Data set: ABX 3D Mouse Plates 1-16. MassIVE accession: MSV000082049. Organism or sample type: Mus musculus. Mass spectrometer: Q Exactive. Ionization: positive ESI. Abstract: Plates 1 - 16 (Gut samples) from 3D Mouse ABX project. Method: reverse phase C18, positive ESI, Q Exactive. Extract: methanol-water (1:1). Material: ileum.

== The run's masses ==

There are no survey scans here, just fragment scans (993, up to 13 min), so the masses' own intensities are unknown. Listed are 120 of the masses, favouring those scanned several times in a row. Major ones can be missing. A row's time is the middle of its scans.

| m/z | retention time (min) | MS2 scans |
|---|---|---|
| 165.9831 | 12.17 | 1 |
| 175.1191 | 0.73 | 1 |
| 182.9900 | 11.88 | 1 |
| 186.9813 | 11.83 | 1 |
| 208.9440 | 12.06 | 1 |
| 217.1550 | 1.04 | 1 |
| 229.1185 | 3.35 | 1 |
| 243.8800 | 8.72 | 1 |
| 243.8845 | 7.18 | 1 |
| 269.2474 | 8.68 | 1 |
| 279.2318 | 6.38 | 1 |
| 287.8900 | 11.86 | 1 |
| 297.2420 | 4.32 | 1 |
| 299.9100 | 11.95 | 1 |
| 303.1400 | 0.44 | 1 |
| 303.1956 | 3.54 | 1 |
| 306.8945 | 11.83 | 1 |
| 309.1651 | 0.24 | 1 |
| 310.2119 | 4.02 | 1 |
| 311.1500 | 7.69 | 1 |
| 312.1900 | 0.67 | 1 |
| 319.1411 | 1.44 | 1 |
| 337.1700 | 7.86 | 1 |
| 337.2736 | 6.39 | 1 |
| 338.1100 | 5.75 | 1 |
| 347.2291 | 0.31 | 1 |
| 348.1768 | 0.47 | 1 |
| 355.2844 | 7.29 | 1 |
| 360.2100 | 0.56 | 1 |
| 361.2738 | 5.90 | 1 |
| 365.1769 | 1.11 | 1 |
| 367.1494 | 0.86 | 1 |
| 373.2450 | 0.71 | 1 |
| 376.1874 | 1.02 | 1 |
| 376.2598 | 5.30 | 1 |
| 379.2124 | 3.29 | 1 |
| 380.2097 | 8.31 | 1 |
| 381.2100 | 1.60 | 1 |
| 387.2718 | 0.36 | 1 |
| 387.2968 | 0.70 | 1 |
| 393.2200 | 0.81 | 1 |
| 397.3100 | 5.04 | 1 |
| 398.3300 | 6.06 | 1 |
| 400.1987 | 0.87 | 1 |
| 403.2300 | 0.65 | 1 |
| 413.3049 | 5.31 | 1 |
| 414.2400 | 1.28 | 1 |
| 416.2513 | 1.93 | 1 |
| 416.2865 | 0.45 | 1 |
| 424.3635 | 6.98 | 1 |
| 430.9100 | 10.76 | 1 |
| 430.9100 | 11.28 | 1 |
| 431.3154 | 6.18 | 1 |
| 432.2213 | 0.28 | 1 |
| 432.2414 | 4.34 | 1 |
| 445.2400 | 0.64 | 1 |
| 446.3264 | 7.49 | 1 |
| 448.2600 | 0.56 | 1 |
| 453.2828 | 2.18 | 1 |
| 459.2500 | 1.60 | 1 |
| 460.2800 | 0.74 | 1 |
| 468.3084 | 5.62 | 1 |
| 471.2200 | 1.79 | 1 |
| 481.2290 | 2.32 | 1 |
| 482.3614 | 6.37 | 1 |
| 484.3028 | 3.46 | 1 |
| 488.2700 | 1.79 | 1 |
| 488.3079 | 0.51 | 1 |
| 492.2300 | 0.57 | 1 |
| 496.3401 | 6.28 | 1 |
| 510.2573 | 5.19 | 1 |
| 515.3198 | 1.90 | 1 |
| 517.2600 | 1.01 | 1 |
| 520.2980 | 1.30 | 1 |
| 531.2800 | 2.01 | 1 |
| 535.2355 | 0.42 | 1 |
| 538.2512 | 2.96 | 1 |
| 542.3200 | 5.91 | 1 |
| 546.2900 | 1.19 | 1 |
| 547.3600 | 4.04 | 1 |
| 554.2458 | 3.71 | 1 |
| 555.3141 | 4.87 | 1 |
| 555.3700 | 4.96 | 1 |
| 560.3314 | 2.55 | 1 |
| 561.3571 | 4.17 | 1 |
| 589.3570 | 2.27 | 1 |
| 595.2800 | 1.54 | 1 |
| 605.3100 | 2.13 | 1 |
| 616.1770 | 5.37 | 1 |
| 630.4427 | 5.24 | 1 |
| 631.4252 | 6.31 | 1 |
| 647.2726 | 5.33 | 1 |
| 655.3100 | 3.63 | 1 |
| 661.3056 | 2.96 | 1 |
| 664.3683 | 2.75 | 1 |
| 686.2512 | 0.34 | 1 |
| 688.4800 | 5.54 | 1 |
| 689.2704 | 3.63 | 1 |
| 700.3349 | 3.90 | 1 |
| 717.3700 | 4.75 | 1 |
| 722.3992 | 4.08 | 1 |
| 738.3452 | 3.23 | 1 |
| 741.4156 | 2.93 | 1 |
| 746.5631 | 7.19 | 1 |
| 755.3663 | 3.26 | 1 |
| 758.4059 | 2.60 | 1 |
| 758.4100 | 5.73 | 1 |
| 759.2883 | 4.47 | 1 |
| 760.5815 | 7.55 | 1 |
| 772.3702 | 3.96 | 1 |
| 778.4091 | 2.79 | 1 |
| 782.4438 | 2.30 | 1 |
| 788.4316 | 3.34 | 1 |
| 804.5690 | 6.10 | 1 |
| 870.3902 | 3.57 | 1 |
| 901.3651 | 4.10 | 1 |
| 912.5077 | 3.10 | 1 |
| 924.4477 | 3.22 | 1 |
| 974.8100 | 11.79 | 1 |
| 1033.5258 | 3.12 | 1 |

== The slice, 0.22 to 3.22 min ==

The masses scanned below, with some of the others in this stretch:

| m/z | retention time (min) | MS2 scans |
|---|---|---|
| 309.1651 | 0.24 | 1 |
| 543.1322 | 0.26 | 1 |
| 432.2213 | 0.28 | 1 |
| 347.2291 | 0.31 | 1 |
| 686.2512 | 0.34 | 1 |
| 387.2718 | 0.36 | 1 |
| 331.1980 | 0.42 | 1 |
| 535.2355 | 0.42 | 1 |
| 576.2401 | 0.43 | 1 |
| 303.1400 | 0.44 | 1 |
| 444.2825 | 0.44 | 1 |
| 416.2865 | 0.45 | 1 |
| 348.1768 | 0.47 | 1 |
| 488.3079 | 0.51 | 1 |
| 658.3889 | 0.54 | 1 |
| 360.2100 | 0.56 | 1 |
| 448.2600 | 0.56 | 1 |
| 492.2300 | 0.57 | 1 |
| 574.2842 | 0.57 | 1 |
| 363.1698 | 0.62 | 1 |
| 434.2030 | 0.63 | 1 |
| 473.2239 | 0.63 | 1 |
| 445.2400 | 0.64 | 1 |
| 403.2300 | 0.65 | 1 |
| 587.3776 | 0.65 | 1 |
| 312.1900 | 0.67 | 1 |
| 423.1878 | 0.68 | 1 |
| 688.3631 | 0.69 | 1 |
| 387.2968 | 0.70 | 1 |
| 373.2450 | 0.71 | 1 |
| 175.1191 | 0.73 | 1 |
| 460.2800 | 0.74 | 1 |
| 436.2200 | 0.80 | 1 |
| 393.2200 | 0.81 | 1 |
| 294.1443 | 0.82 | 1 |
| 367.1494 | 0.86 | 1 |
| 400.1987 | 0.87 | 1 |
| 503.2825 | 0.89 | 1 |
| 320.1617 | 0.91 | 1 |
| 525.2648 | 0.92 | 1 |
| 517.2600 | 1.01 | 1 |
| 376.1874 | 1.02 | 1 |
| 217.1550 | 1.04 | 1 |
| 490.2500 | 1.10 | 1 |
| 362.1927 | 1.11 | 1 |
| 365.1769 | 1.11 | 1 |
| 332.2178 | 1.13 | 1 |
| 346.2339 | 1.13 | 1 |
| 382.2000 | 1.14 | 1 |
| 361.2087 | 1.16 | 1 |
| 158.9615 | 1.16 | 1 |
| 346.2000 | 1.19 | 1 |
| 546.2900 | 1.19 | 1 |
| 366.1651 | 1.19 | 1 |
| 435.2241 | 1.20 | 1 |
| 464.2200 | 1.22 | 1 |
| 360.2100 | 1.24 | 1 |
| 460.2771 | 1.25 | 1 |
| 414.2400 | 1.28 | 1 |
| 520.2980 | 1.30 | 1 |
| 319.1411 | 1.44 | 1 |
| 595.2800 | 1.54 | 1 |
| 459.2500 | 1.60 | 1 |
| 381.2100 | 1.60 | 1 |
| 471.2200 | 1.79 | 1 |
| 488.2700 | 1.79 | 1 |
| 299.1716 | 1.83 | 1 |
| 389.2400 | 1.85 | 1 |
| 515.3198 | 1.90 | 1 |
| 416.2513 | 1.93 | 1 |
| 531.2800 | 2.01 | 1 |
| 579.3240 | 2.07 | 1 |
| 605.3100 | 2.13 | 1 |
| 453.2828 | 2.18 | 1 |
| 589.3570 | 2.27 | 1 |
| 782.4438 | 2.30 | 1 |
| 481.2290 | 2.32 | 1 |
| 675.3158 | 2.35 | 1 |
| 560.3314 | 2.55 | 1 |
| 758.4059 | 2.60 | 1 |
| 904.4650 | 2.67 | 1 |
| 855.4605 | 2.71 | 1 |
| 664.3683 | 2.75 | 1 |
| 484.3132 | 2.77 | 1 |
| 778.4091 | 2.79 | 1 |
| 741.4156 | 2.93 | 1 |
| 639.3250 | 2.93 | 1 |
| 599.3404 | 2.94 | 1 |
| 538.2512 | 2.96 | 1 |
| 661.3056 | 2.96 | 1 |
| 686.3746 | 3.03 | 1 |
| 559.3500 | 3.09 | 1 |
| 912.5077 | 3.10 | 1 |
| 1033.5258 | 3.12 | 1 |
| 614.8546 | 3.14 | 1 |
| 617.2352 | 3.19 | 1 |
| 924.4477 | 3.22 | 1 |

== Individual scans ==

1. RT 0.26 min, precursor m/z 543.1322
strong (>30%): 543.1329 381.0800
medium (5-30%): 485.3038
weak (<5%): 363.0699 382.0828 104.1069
Likely formula C21H28O15 ([M+Na]+, ion C21H28NaO15+). (p = 0.94).
Assigned peaks: 363.0699 C15H16NaO9+ | 381.0800 C15H18NaO10+ | 543.1329 C21H28NaO15+ precursor

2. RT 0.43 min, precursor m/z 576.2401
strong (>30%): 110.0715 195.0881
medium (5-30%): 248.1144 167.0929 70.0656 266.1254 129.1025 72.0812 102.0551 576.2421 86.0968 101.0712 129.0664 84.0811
Likely formula C25H33N7O9 ([M+H]+, ion C25H34N7O9+). (p = 0.96).
Structure candidates for C25H33N7O9 [M+H]+, most likely first: CC(NC(=O)CNC(=O)C(N)Cc1cnc[nH]1)C(=O)NC(CCC(=O)O)C(=O)NC(Cc1ccc(O)cc1)C(=O)O (in silico) (18%) | none of these (82%)
Assigned peaks: 70.0656 C4H8N+ | 72.0812 C4H10N+ | 84.0811 C5H10N+ | 86.0968 C5H12N+ | 101.0712 C4H9N2O+ | 102.0551 C4H8NO2+ | 110.0715 C5H8N3+ | 129.0664 C5H9N2O2+ | 167.0929 C7H11N4O+ | 195.0881 C8H11N4O2+ | 266.1254 C11H16N5O3+ | 576.2421 C25H34N7O9+ precursor

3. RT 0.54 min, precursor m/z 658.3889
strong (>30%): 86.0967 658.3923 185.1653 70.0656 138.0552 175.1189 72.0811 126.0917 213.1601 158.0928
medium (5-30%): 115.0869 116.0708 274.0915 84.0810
Likely formula C28H51N9O9 ([M+H]+, ion C28H52N9O9+). (p = 0.92). Class: Polypeptides.
Assigned peaks: 70.0656 C4H8N+ | 72.0811 C4H10N+ | 84.0810 C5H10N+ | 86.0967 C5H12N+ | 115.0869 C5H11N2O+ | 116.0708 C5H10NO2+ | 126.0917 C7H12NO+ | 138.0552 C7H8NO2+ | 158.0928 C6H12N3O2+ | 175.1189 C6H15N4O2+ | 185.1653 C10H21N2O+ | 213.1601 C11H21N2O2+ | 658.3923 C28H52N9O9+ precursor

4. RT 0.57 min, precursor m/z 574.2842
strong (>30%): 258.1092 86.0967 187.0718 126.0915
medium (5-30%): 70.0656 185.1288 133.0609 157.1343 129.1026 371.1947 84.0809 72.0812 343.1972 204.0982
Likely formula C23H39N7O10 ([M+H]+, ion C23H40N7O10+). (p = 0.94).
Assigned peaks: 70.0656 C4H8N+ | 72.0812 C4H10N+ | 84.0809 C5H10N+ | 86.0967 C5H12N+ | 126.0915 C7H12NO+ | 133.0609 C4H9N2O3+ | 157.1343 C8H17N2O+ | 185.1288 C9H17N2O2+ | 187.0718 C7H11N2O4+ | 204.0982 C7H14N3O4+

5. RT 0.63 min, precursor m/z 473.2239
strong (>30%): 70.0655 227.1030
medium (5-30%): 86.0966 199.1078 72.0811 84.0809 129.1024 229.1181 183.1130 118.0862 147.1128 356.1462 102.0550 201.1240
Likely formula C20H32N4O9 ([M+H]+, ion C20H33N4O9+). (p = 0.98).
Structure candidates for C20H32N4O9 [M+H]+, most likely first: CC(C)C(NC(=O)C(CCC(=O)O)NC(=O)C(CCC(=O)O)NC(=O)C1CCCN1)C(=O)O (in silico) (12%) | none of these (88%)
Assigned peaks: 70.0655 C4H8N+ | 72.0811 C4H10N+ | 84.0809 C5H10N+ | 86.0966 C5H12N+ | 102.0550 C4H8NO2+ | 118.0862 C5H12NO2+ | 147.1128 C6H15N2O2+ | 183.1130 C9H15N2O2+ | 199.1078 C9H15N2O3+ | 201.1240 C9H17N2O3+ | 227.1030 C10H15N2O4+ | 229.1181 C10H17N2O4+ | 356.1462 C15H22N3O7+

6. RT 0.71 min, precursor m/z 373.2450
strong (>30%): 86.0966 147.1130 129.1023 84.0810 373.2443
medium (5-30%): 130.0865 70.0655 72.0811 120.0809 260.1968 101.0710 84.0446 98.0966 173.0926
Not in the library, but it fragments like leucylvalyllysine (CC(C)CC(N)C(=O)NC(C(=O)NC(CCCCN)C(=O)O)C(C)C) offset by +13.9793 = +O -H2. So [M+H]+ of C17H32N4O5. The scaffold is a hypothesis.
Assigned peaks: 70.0655 C4H8N+ | 72.0811 C4H10N+ | 84.0446 C4H6NO+ | 84.0810 C5H10N+ | 86.0966 C5H12N+ | 101.0710 C4H9N2O+ | 130.0865 C6H12NO2+ | 147.1130 C6H15N2O2+ | 173.0926 C7H13N2O3+ | 260.1968 C12H26N3O3+ | 373.2443 C17H33N4O5+ precursor

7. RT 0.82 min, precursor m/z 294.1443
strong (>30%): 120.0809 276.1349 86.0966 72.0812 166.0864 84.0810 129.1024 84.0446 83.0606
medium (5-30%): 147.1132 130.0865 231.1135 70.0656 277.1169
The ion is C14H20N3O4+. (p = 1.00).
Assigned peaks: 70.0656 C4H8N+ | 72.0812 C4H10N+ | 83.0606 C4H7N2+ | 84.0446 C4H6NO+ | 84.0810 C5H10N+ | 86.0966 C5H12N+ | 120.0809 C8H10N+ | 130.0865 C6H12NO2+ | 147.1132 C6H15N2O2+ | 166.0864 C9H12NO2+ | 231.1135 C13H15N2O2+ | 276.1349 C14H18N3O3+

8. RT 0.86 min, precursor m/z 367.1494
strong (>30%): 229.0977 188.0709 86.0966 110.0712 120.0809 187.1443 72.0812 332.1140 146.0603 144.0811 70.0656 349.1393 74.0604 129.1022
Likely formula C17H22N2O7 ([M+H]+, ion C17H23N2O7+). (p = 0.95).
Structure candidates for C17H22N2O7 [M+H]+, most likely first: 1-beta-D-Glucopyranosyl-L-tryptophan, NC(Cc1cn(C2OC(CO)C(O)C(O)C2O)c2ccccc12)C(=O)O (9%) | Tryptophan 2-C-mannoside, NC(Cc1c(C2OC(CO)C(O)C(O)C2O)[nH]c2ccccc12)C(=O)O (6%) | none of these (85%)
Assigned peaks: 70.0656 C4H8N+ | 72.0812 C4H10N+ | 74.0604 C3H8NO+ | 86.0966 C5H12N+ | 120.0809 C8H10N+ | 144.0811 C10H10N+ | 146.0603 C9H8NO+ | 187.1443 C9H19N2O2+ | 188.0709 C11H10NO2+ | 229.0977 C13H13N2O2+ | 332.1140 C17H18NO6+ | 349.1393 C17H21N2O6+

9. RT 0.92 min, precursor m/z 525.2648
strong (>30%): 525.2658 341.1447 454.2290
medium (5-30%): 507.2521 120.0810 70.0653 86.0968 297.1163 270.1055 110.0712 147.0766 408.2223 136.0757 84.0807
Likely formula C21H38N6O8 ([M+Na]+, ion C21H38N6NaO8+). (p = 0.94).
Assigned peaks: 70.0653 C4H8N+ | 84.0807 C5H10N+ | 86.0968 C5H12N+ | 110.0712 C5H8N3+ | 120.0810 C8H10N+ | 136.0757 C8H10NO+ | 147.0766 C5H11N2O3+ | 408.2223 C17H31N5NaO5+ | 525.2658 C21H38N6NaO8+ precursor

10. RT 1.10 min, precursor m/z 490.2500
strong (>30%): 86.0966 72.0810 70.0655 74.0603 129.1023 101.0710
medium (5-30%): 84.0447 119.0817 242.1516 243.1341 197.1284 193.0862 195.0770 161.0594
Ion formula probably C20H36N5O9+. (p = 0.53).
Assigned peaks: 70.0655 C4H8N+ | 72.0810 C4H10N+ | 74.0603 C3H8NO+ | 84.0447 C4H6NO+ | 86.0966 C5H12N+ | 101.0710 C4H9N2O+ | 119.0817 C4H11N2O2+ | 161.0594 C10H9O2+ | 193.0862 C11H13O3+ | 195.0770 C9H11N2O3+ | 197.1284 C10H17N2O2+ | 243.1341 C11H19N2O4+

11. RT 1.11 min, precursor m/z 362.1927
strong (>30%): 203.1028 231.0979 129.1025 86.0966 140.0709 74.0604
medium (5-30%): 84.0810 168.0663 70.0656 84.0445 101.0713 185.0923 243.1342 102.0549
Likely formula C15H27N3O7 ([M+H]+, ion C15H28N3O7+). (p = 0.97). Class: Polypeptides.
Structure candidates for C15H27N3O7 [M+H]+, most likely first: Thr-Glu-Leu, CC(C)CC(NC(=O)C(CCC(=O)O)NC(=O)C(N)C(C)O)C(=O)O (25%) | Thr-Glu-Ile, CCC(C)C(NC(=O)C(CCC(=O)O)NC(=O)C(N)C(C)O)C(=O)O (9%) | none of these (66%)
Assigned peaks: 70.0656 C4H8N+ | 74.0604 C3H8NO+ | 84.0445 C4H6NO+ | 84.0810 C5H10N+ | 86.0966 C5H12N+ | 101.0713 C4H9N2O+ | 102.0549 C4H8NO2+ | 140.0709 C7H10NO2+ | 168.0663 C8H10NO3+ | 185.0923 C8H13N2O3+ | 203.1028 C8H15N2O4+ | 231.0979 C9H15N2O5+ | 243.1342 C11H19N2O4+

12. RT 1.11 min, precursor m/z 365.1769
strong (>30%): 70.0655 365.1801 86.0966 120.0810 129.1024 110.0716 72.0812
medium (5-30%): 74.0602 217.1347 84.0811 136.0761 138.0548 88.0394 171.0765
By mass alone: 136.0761 C8H10NO+, 120.0810 C8H10N+, 110.0716 C5H8N3+, 88.0394 C3H6NO2+, 86.0966 C5H12N+, 84.0811 C5H10N+, 74.0602 C3H8NO+, 72.0812 C4H10N+, 70.0655 C4H8N+.

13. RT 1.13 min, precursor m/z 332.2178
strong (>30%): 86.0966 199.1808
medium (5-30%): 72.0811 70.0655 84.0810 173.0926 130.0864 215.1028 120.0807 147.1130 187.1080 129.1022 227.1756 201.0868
Likely formula C15H29N3O5 ([M+H]+, ion C15H30N3O5+). (p = 0.99).
Structure candidates for C15H29N3O5 [M+H]+, most likely first: Leu-Leu-Ser, CC(C)CC(N)C(=O)NC(CC(C)C)C(=O)NC(CO)C(=O)O (15%) | Ile-Leu-Ser, CCC(C)C(N)C(=O)NC(CC(C)C)C(=O)NC(CO)C(=O)O (7%) | Leu-Ile-Ser, CCC(C)C(NC(=O)C(N)CC(C)C)C(=O)NC(CO)C(=O)O (6%) | none of these (72%)
Assigned peaks: 70.0655 C4H8N+ | 72.0811 C4H10N+ | 84.0810 C5H10N+ | 86.0966 C5H12N+ | 120.0807 C8H10N+ | 130.0864 C6H12NO2+ | 147.1130 C6H15N2O2+ | 173.0926 C7H13N2O3+ | 187.1080 C8H15N2O3+ | 199.1808 C11H23N2O+ | 201.0868 C8H13N2O4+ | 215.1028 C9H15N2O4+ | 227.1756 C12H23N2O2+

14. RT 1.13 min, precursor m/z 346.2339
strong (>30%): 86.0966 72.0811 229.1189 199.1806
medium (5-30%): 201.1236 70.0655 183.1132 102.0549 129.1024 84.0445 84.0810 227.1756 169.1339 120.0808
[M+H]+ of C16H31N3O5; a weak lead is Leu-Thr-Ile, CCC(C)C(NC(=O)C(NC(=O)C(N)CC(C)C)C(C)O)C(=O)O or something close to it. (p = 0.51). Class: Polypeptides.
Assigned peaks: 70.0655 C4H8N+ | 72.0811 C4H10N+ | 84.0445 C4H6NO+ | 84.0810 C5H10N+ | 86.0966 C5H12N+ | 102.0549 C4H8NO2+ | 120.0808 C8H10N+ | 169.1339 C9H17N2O+ | 183.1132 C9H15N2O2+ | 199.1806 C11H23N2O+ | 201.1236 C9H17N2O3+ | 227.1756 C12H23N2O2+ | 229.1189 C10H17N2O4+

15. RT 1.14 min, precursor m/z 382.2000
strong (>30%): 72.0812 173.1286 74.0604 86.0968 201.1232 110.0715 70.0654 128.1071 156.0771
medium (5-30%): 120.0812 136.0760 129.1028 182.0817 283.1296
Ion formula probably C15H32N3O6S+. Another ion of the same compound would help confirm this. (p = 0.54).
Assigned peaks: 70.0654 C4H8N+ | 72.0812 C4H10N+ | 74.0604 C3H8NO+ | 86.0968 C5H12N+ | 110.0715 C5H8N3+ | 120.0812 C8H10N+ | 128.1071 C7H14NO+ | 136.0760 C8H10NO+ | 156.0771 C6H10N3O2+ | 173.1286 C8H17N2O2+ | 182.0817 C9H12NO3+ | 201.1232 C9H17N2O3+

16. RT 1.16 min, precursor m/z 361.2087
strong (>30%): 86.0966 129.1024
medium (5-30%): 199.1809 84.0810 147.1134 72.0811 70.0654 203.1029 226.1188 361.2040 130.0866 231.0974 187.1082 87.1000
Ion formula probably C15H29N4O6+. (p = 0.56).
Assigned peaks: 70.0654 C4H8N+ | 72.0811 C4H10N+ | 84.0810 C5H10N+ | 86.0966 C5H12N+ | 130.0866 C6H12NO2+ | 147.1134 C6H15N2O2+ | 187.1082 C8H15N2O3+ | 199.1809 C11H23N2O+ | 203.1029 C8H15N2O4+ | 226.1188 C10H16N3O3+ | 231.0974 C9H15N2O5+

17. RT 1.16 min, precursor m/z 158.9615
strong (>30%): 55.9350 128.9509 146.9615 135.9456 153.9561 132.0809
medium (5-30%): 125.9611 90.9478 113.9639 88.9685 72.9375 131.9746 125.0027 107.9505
Likely salt cluster ion. (p = 0.80)

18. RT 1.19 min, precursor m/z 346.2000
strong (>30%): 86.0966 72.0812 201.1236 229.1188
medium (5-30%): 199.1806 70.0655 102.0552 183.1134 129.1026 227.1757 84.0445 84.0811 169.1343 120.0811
By mass alone: 169.1343 C9H17N2O+, 120.0811 C8H10N+, 102.0552 C4H8NO2+, 86.0966 C5H12N+, 84.0811 C5H10N+, 84.0445 C4H6NO+, 72.0812 C4H10N+, 70.0655 C4H8N+.

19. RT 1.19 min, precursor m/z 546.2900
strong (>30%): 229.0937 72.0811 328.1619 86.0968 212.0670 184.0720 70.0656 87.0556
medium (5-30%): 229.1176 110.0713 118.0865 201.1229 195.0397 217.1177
By mass alone: 118.0865 C5H12NO2+, 110.0713 C5H8N3+, 87.0556 C3H7N2O+, 86.0968 C5H12N+, 72.0811 C4H10N+, 70.0656 C4H8N+.

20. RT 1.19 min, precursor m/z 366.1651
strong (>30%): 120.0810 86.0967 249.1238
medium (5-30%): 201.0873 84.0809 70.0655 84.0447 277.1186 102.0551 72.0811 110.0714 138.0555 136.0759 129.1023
Likely formula C17H23N3O6 ([M+H]+, ion C17H24N3O6+). (p = 0.88).
Assigned peaks: 70.0655 C4H8N+ | 72.0811 C4H10N+ | 84.0447 C4H6NO+ | 84.0809 C5H10N+ | 86.0967 C5H12N+ | 102.0551 C4H8NO2+ | 110.0714 C5H8N3+ | 120.0810 C8H10N+ | 136.0759 C8H10NO+ | 138.0555 C7H8NO2+ | 201.0873 C8H13N2O4+ | 249.1238 C13H17N2O3+ | 277.1186 C14H17N2O4+

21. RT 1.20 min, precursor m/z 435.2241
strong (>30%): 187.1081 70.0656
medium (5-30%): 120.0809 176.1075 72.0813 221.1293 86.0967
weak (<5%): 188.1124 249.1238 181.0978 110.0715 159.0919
Likely formula C21H30N4O6 ([M+H]+, ion C21H31N4O6+). (p = 0.99).
Structure candidates for C21H30N4O6 [M+H]+, most likely first: CC(NC(=O)C1CCCN1C(=O)C(Cc1ccccc1)NC(=O)C(N)C(C)O)C(=O)O (in silico) (11%) | CC(NC(=O)C1CCCN1C(=O)C(NC(=O)C(N)Cc1ccccc1)C(C)O)C(=O)O (in silico) (5%) | none of these (84%)
Assigned peaks: 70.0656 C4H8N+ | 72.0813 C4H10N+ | 86.0967 C5H12N+ | 120.0809 C8H10N+ | 176.1075 C11H14NO+ | 187.1081 C8H15N2O3+ | 221.1293 C12H17N2O2+

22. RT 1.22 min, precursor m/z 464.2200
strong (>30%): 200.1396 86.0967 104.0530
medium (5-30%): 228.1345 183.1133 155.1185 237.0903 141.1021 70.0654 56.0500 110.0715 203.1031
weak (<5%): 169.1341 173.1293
Ion formula probably C18H34N5O7S+. A better scan would help confirm this. (p = 0.75).
Assigned peaks: 56.0500 C3H6N+ | 70.0654 C4H8N+ | 86.0967 C5H12N+ | 104.0530 C4H10NS+ | 110.0715 C5H8N3+ | 141.1021 C7H13N2O+ | 155.1185 C8H15N2O+ | 169.1341 C9H17N2O+ | 183.1133 C9H15N2O2+ | 200.1396 C9H18N3O2+ | 203.1031 C8H15N2O4+ | 228.1345 C10H18N3O3+ | 237.0903 C8H17N2O4S+

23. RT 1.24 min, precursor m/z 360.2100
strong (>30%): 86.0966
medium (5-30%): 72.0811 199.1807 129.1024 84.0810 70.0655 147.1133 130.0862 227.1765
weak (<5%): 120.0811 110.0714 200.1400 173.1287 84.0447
Candidate ion formulas, none certain: C20H30N3OS+ 0.10. By mass alone: 147.1133 C6H15N2O2+, 86.0966 C5H12N+, 84.0810 C5H10N+, 72.0811 C4H10N+, 70.0655 C4H8N+.

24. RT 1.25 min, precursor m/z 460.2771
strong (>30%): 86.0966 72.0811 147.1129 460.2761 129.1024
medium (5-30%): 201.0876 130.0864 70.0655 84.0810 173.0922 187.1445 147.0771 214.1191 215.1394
Likely formula C20H37N5O7 ([M+H]+, ion C20H38N5O7+). A better scan would help confirm this. (p = 0.90).
Assigned peaks: 70.0655 C4H8N+ | 72.0811 C4H10N+ | 84.0810 C5H10N+ | 86.0966 C5H12N+ | 130.0864 C6H12NO2+ | 147.0771 C5H11N2O3+ | 147.1129 C6H15N2O2+ | 173.0922 C7H13N2O3+ | 187.1445 C9H19N2O2+ | 201.0876 C8H13N2O4+ | 214.1191 C9H16N3O3+ | 215.1394 C10H19N2O3+ | 460.2761 C20H38N5O7+ precursor

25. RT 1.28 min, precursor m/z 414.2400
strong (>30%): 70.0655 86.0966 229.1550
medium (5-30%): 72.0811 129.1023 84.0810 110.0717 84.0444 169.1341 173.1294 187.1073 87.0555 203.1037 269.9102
Candidate ion formulas, none certain: C23H32N3O4+ 0.16. By mass alone: 169.1341 C9H17N2O+, 110.0717 C5H8N3+, 87.0555 C3H7N2O+, 86.0966 C5H12N+, 84.0810 C5H10N+, 84.0444 C4H6NO+, 72.0811 C4H10N+, 70.0655 C4H8N+.

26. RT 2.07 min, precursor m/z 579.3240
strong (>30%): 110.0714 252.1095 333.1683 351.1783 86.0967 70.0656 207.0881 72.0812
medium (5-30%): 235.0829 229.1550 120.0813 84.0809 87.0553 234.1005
Likely formula C26H42N8O7 ([M+H]+, ion C26H43N8O7+). (p = 0.98).
Assigned peaks: 70.0656 C4H8N+ | 72.0812 C4H10N+ | 84.0809 C5H10N+ | 86.0967 C5H12N+ | 87.0553 C3H7N2O+ | 110.0714 C5H8N3+ | 120.0813 C8H10N+ | 207.0881 C9H11N4O2+ | 229.1550 C11H21N2O3+ | 234.1005 C12H14N2O3+• | 235.0829 C10H11N4O3+ | 252.1095 C10H14N5O3+ | 333.1683 C15H21N6O3+ | 351.1783 C15H23N6O4+

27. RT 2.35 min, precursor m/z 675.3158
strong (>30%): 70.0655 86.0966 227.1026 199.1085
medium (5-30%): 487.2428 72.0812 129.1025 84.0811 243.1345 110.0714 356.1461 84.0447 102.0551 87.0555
By mass alone: 110.0714 C5H8N3+, 102.0551 C4H8NO2+, 87.0555 C3H7N2O+, 86.0966 C5H12N+, 84.0811 C5H10N+, 84.0447 C4H6NO+, 72.0812 C4H10N+, 70.0655 C4H8N+.

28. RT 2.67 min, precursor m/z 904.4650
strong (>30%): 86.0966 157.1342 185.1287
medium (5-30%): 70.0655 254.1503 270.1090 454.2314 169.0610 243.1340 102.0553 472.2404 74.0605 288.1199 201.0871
Ion formula probably C50H67KN5O8+. Another ion of the same compound would help confirm this. (p = 0.51).
Assigned peaks: 70.0655 C4H8N+ | 74.0605 C3H8NO+ | 86.0966 C5H12N+ | 102.0553 C4H8NO2+ | 157.1342 C8H17N2O+ | 169.0610 C7H9N2O3+ | 185.1287 C9H17N2O2+ | 201.0871 C8H13N2O4+ | 243.1340 C11H19N2O4+ | 254.1503 C12H20N3O3+ | 270.1090 C11H16N3O5+ | 288.1199 C11H18N3O6+

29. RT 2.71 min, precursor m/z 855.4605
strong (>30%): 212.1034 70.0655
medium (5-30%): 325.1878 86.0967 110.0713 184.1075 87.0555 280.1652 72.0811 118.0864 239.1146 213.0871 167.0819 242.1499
By mass alone: 167.0819 C8H11N2O2+, 118.0864 C5H12NO2+, 110.0713 C5H8N3+, 87.0555 C3H7N2O+, 86.0967 C5H12N+, 72.0811 C4H10N+, 70.0655 C4H8N+.

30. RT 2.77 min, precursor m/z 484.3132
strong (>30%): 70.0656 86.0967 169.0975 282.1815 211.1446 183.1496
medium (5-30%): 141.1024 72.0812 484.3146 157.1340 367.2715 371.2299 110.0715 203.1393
Likely formula C23H41N5O6 ([M+H]+, ion C23H42N5O6+). (p = 0.98).
Structure candidates for C23H41N5O6 [M+H]+, most likely first: CCC(C)C(N)C(=O)N1CCCC1C(=O)NC(C)C(=O)NC(C(=O)NC(C)C(=O)O)C(C)CC (in silico) (9%) | CCC(C)C(NC(=O)C(C)NC(=O)C1CCCN1C(=O)C(N)CC(C)C)C(=O)NC(C)C(=O)O (in silico) (3%) | none of these (88%)
Assigned peaks: 70.0656 C4H8N+ | 72.0812 C4H10N+ | 86.0967 C5H12N+ | 110.0715 C5H8N3+ | 141.1024 C7H13N2O+ | 157.1340 C8H17N2O+ | 169.0975 C8H13N2O2+ | 183.1496 C10H19N2O+ | 203.1393 C9H19N2O3+ | 211.1446 C11H19N2O2+ | 282.1815 C14H24N3O3+ | 367.2715 C19H35N4O3+ | 371.2299 C17H31N4O5+ | 484.3146 C23H42N5O6+ precursor

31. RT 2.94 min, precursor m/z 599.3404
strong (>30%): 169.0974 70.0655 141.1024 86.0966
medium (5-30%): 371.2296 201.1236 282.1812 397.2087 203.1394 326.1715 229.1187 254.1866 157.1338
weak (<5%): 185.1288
Likely formula C27H46N6O9 ([M+H]+, ion C27H47N6O9+). (p = 0.98).
Assigned peaks: 70.0655 C4H8N+ | 86.0966 C5H12N+ | 141.1024 C7H13N2O+ | 157.1338 C8H17N2O+ | 169.0974 C8H13N2O2+ | 185.1288 C9H17N2O2+ | 201.1236 C9H17N2O3+ | 203.1394 C9H19N2O3+ | 229.1187 C10H17N2O4+ | 254.1866 C13H24N3O2+ | 282.1812 C14H24N3O3+ | 326.1715 C15H24N3O5+ | 397.2087 C18H29N4O6+

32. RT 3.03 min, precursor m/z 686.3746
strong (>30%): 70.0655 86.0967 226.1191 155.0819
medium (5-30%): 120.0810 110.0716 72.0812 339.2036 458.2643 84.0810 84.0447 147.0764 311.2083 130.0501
By mass alone: 155.0819 C7H11N2O2+, 147.0764 C5H11N2O3+, 130.0501 C5H8NO3+, 120.0810 C8H10N+, 110.0716 C5H8N3+, 86.0967 C5H12N+, 84.0810 C5H10N+, 84.0447 C4H6NO+, 72.0812 C4H10N+, 70.0655 C4H8N+.

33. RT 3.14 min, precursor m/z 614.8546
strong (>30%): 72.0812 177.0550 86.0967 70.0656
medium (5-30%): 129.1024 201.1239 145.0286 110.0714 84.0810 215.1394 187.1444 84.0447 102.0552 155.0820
By mass alone: 155.0820 C7H11N2O2+, 110.0714 C5H8N3+, 102.0552 C4H8NO2+, 86.0967 C5H12N+, 84.0810 C5H10N+, 84.0447 C4H6NO+, 72.0812 C4H10N+, 70.0656 C4H8N+.

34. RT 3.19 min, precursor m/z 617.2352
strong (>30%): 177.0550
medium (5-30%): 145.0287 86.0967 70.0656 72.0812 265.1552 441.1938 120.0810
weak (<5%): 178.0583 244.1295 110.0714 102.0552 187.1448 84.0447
By mass alone: 120.0810 C8H10N+, 86.0967 C5H12N+, 72.0812 C4H10N+, 70.0656 C4H8N+.

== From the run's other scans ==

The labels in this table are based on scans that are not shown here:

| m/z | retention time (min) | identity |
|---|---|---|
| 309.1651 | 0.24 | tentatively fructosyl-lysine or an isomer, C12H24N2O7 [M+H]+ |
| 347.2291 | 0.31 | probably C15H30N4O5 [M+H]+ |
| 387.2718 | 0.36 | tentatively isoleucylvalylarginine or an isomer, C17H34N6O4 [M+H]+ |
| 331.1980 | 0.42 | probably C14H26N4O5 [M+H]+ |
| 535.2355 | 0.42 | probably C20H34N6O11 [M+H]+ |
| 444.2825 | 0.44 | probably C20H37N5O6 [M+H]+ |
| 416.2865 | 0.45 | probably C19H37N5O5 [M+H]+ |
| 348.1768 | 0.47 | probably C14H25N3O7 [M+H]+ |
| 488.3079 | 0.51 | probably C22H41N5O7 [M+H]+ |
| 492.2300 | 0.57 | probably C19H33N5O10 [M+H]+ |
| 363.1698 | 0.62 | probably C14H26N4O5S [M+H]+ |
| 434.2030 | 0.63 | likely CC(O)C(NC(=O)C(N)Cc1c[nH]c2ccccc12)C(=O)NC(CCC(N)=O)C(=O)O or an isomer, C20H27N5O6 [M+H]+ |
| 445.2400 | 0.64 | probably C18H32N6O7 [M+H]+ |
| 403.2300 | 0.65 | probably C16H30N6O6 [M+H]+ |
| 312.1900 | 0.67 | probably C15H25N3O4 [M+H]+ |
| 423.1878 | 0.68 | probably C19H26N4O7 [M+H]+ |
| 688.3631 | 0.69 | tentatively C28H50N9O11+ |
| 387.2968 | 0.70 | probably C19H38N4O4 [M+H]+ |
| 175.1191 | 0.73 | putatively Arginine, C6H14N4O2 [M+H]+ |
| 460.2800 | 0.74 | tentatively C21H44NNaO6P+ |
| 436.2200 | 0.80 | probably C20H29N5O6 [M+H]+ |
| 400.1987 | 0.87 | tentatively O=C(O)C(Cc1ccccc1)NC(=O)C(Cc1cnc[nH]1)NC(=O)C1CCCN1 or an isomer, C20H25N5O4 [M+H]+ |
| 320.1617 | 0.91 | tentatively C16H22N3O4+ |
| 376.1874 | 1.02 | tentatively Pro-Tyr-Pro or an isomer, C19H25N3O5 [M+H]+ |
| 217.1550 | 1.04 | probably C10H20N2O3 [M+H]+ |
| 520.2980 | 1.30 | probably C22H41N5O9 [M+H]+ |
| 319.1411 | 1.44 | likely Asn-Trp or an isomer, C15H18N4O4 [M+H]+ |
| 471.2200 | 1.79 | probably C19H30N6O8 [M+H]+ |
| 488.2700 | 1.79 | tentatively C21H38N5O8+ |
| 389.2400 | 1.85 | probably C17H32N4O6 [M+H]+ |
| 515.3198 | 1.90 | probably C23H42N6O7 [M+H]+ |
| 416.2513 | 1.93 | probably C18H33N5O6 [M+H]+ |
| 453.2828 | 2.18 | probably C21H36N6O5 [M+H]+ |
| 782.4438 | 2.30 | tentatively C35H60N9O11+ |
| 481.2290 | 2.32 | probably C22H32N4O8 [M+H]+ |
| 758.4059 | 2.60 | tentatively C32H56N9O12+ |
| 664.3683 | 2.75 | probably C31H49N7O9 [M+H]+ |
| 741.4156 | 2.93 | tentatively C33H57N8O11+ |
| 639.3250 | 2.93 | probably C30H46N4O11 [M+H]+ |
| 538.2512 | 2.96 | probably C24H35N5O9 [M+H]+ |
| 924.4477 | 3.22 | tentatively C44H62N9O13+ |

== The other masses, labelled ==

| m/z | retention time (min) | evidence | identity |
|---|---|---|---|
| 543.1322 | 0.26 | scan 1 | probably C21H28O15 [M+Na]+ |
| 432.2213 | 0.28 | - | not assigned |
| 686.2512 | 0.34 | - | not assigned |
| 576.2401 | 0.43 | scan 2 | probably C25H33N7O9 [M+H]+ |
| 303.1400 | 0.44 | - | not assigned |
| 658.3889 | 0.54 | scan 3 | probably C28H51N9O9 [M+H]+ |
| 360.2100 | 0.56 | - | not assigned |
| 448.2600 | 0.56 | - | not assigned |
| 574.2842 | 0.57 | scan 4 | probably C23H39N7O10 [M+H]+ |
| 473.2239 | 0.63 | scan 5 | probably C20H32N4O9 [M+H]+ |
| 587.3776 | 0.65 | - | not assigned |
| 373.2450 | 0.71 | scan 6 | probably C17H32N4O5 [M+H]+ |
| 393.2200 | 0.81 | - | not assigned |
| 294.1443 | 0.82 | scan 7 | C14H20N3O4+ |
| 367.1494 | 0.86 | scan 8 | probably C17H22N2O7 [M+H]+ |
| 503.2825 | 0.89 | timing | probably [M+H]+ of the molecule that gives 525.2648 (C21H38N6O8) |
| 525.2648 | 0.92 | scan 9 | probably C21H38N6O8 [M+Na]+ |
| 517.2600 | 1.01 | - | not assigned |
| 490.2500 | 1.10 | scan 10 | tentatively C20H36N5O9+ |
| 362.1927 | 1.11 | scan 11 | probably C15H27N3O7 [M+H]+ |
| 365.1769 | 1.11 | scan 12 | not assigned |
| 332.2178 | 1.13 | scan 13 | probably C15H29N3O5 [M+H]+ |
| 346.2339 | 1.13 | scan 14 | tentatively Leu-Thr-Ile or an isomer, C16H31N3O5 [M+H]+ |
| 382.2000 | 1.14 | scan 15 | tentatively C15H32N3O6S+ |
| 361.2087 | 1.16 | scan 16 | tentatively C15H29N4O6+ |
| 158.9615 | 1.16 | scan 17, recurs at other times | probably a salt cluster ion (perhaps background, or a peak's tail) |
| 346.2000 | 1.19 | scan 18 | not assigned |
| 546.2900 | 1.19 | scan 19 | not assigned |
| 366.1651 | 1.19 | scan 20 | probably C17H23N3O6 [M+H]+ |
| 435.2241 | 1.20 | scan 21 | probably C21H30N4O6 [M+H]+ |
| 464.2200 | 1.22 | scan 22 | tentatively C18H34N5O7S+ |
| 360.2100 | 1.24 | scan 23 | not assigned |
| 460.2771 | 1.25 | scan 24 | probably C20H37N5O7 [M+H]+ |
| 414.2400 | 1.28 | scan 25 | not assigned |
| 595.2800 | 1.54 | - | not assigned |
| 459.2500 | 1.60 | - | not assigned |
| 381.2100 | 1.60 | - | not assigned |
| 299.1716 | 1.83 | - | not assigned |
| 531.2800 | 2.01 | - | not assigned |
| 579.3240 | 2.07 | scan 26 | probably C26H42N8O7 [M+H]+ |
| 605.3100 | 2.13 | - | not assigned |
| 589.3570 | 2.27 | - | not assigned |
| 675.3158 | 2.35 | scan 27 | not assigned |
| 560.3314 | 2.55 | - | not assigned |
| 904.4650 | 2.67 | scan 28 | tentatively C50H67KN5O8+ |
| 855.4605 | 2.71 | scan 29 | not assigned |
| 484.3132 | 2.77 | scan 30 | probably C23H41N5O6 [M+H]+ |
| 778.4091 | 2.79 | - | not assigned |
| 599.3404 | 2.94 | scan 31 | probably C27H46N6O9 [M+H]+ |
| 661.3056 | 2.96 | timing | probably [M+Na]+ of the molecule that gives 639.3250 (C30H46N4O11) |
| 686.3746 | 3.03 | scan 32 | not assigned |
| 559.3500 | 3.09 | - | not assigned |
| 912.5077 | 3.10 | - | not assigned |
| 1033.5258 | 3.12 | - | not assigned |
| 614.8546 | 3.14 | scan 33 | not assigned |
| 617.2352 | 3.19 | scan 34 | not assigned |

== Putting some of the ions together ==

- At 0.92 min, 2 masses probably come from one molecule, C21H38N6O8: 525.2648 [M+Na]+ and 503.2825 [M+H]+.
- At 2.93 min, 2 masses probably come from one molecule, C30H46N4O11: 639.3250 [M+H]+ and 661.3056 [M+Na]+.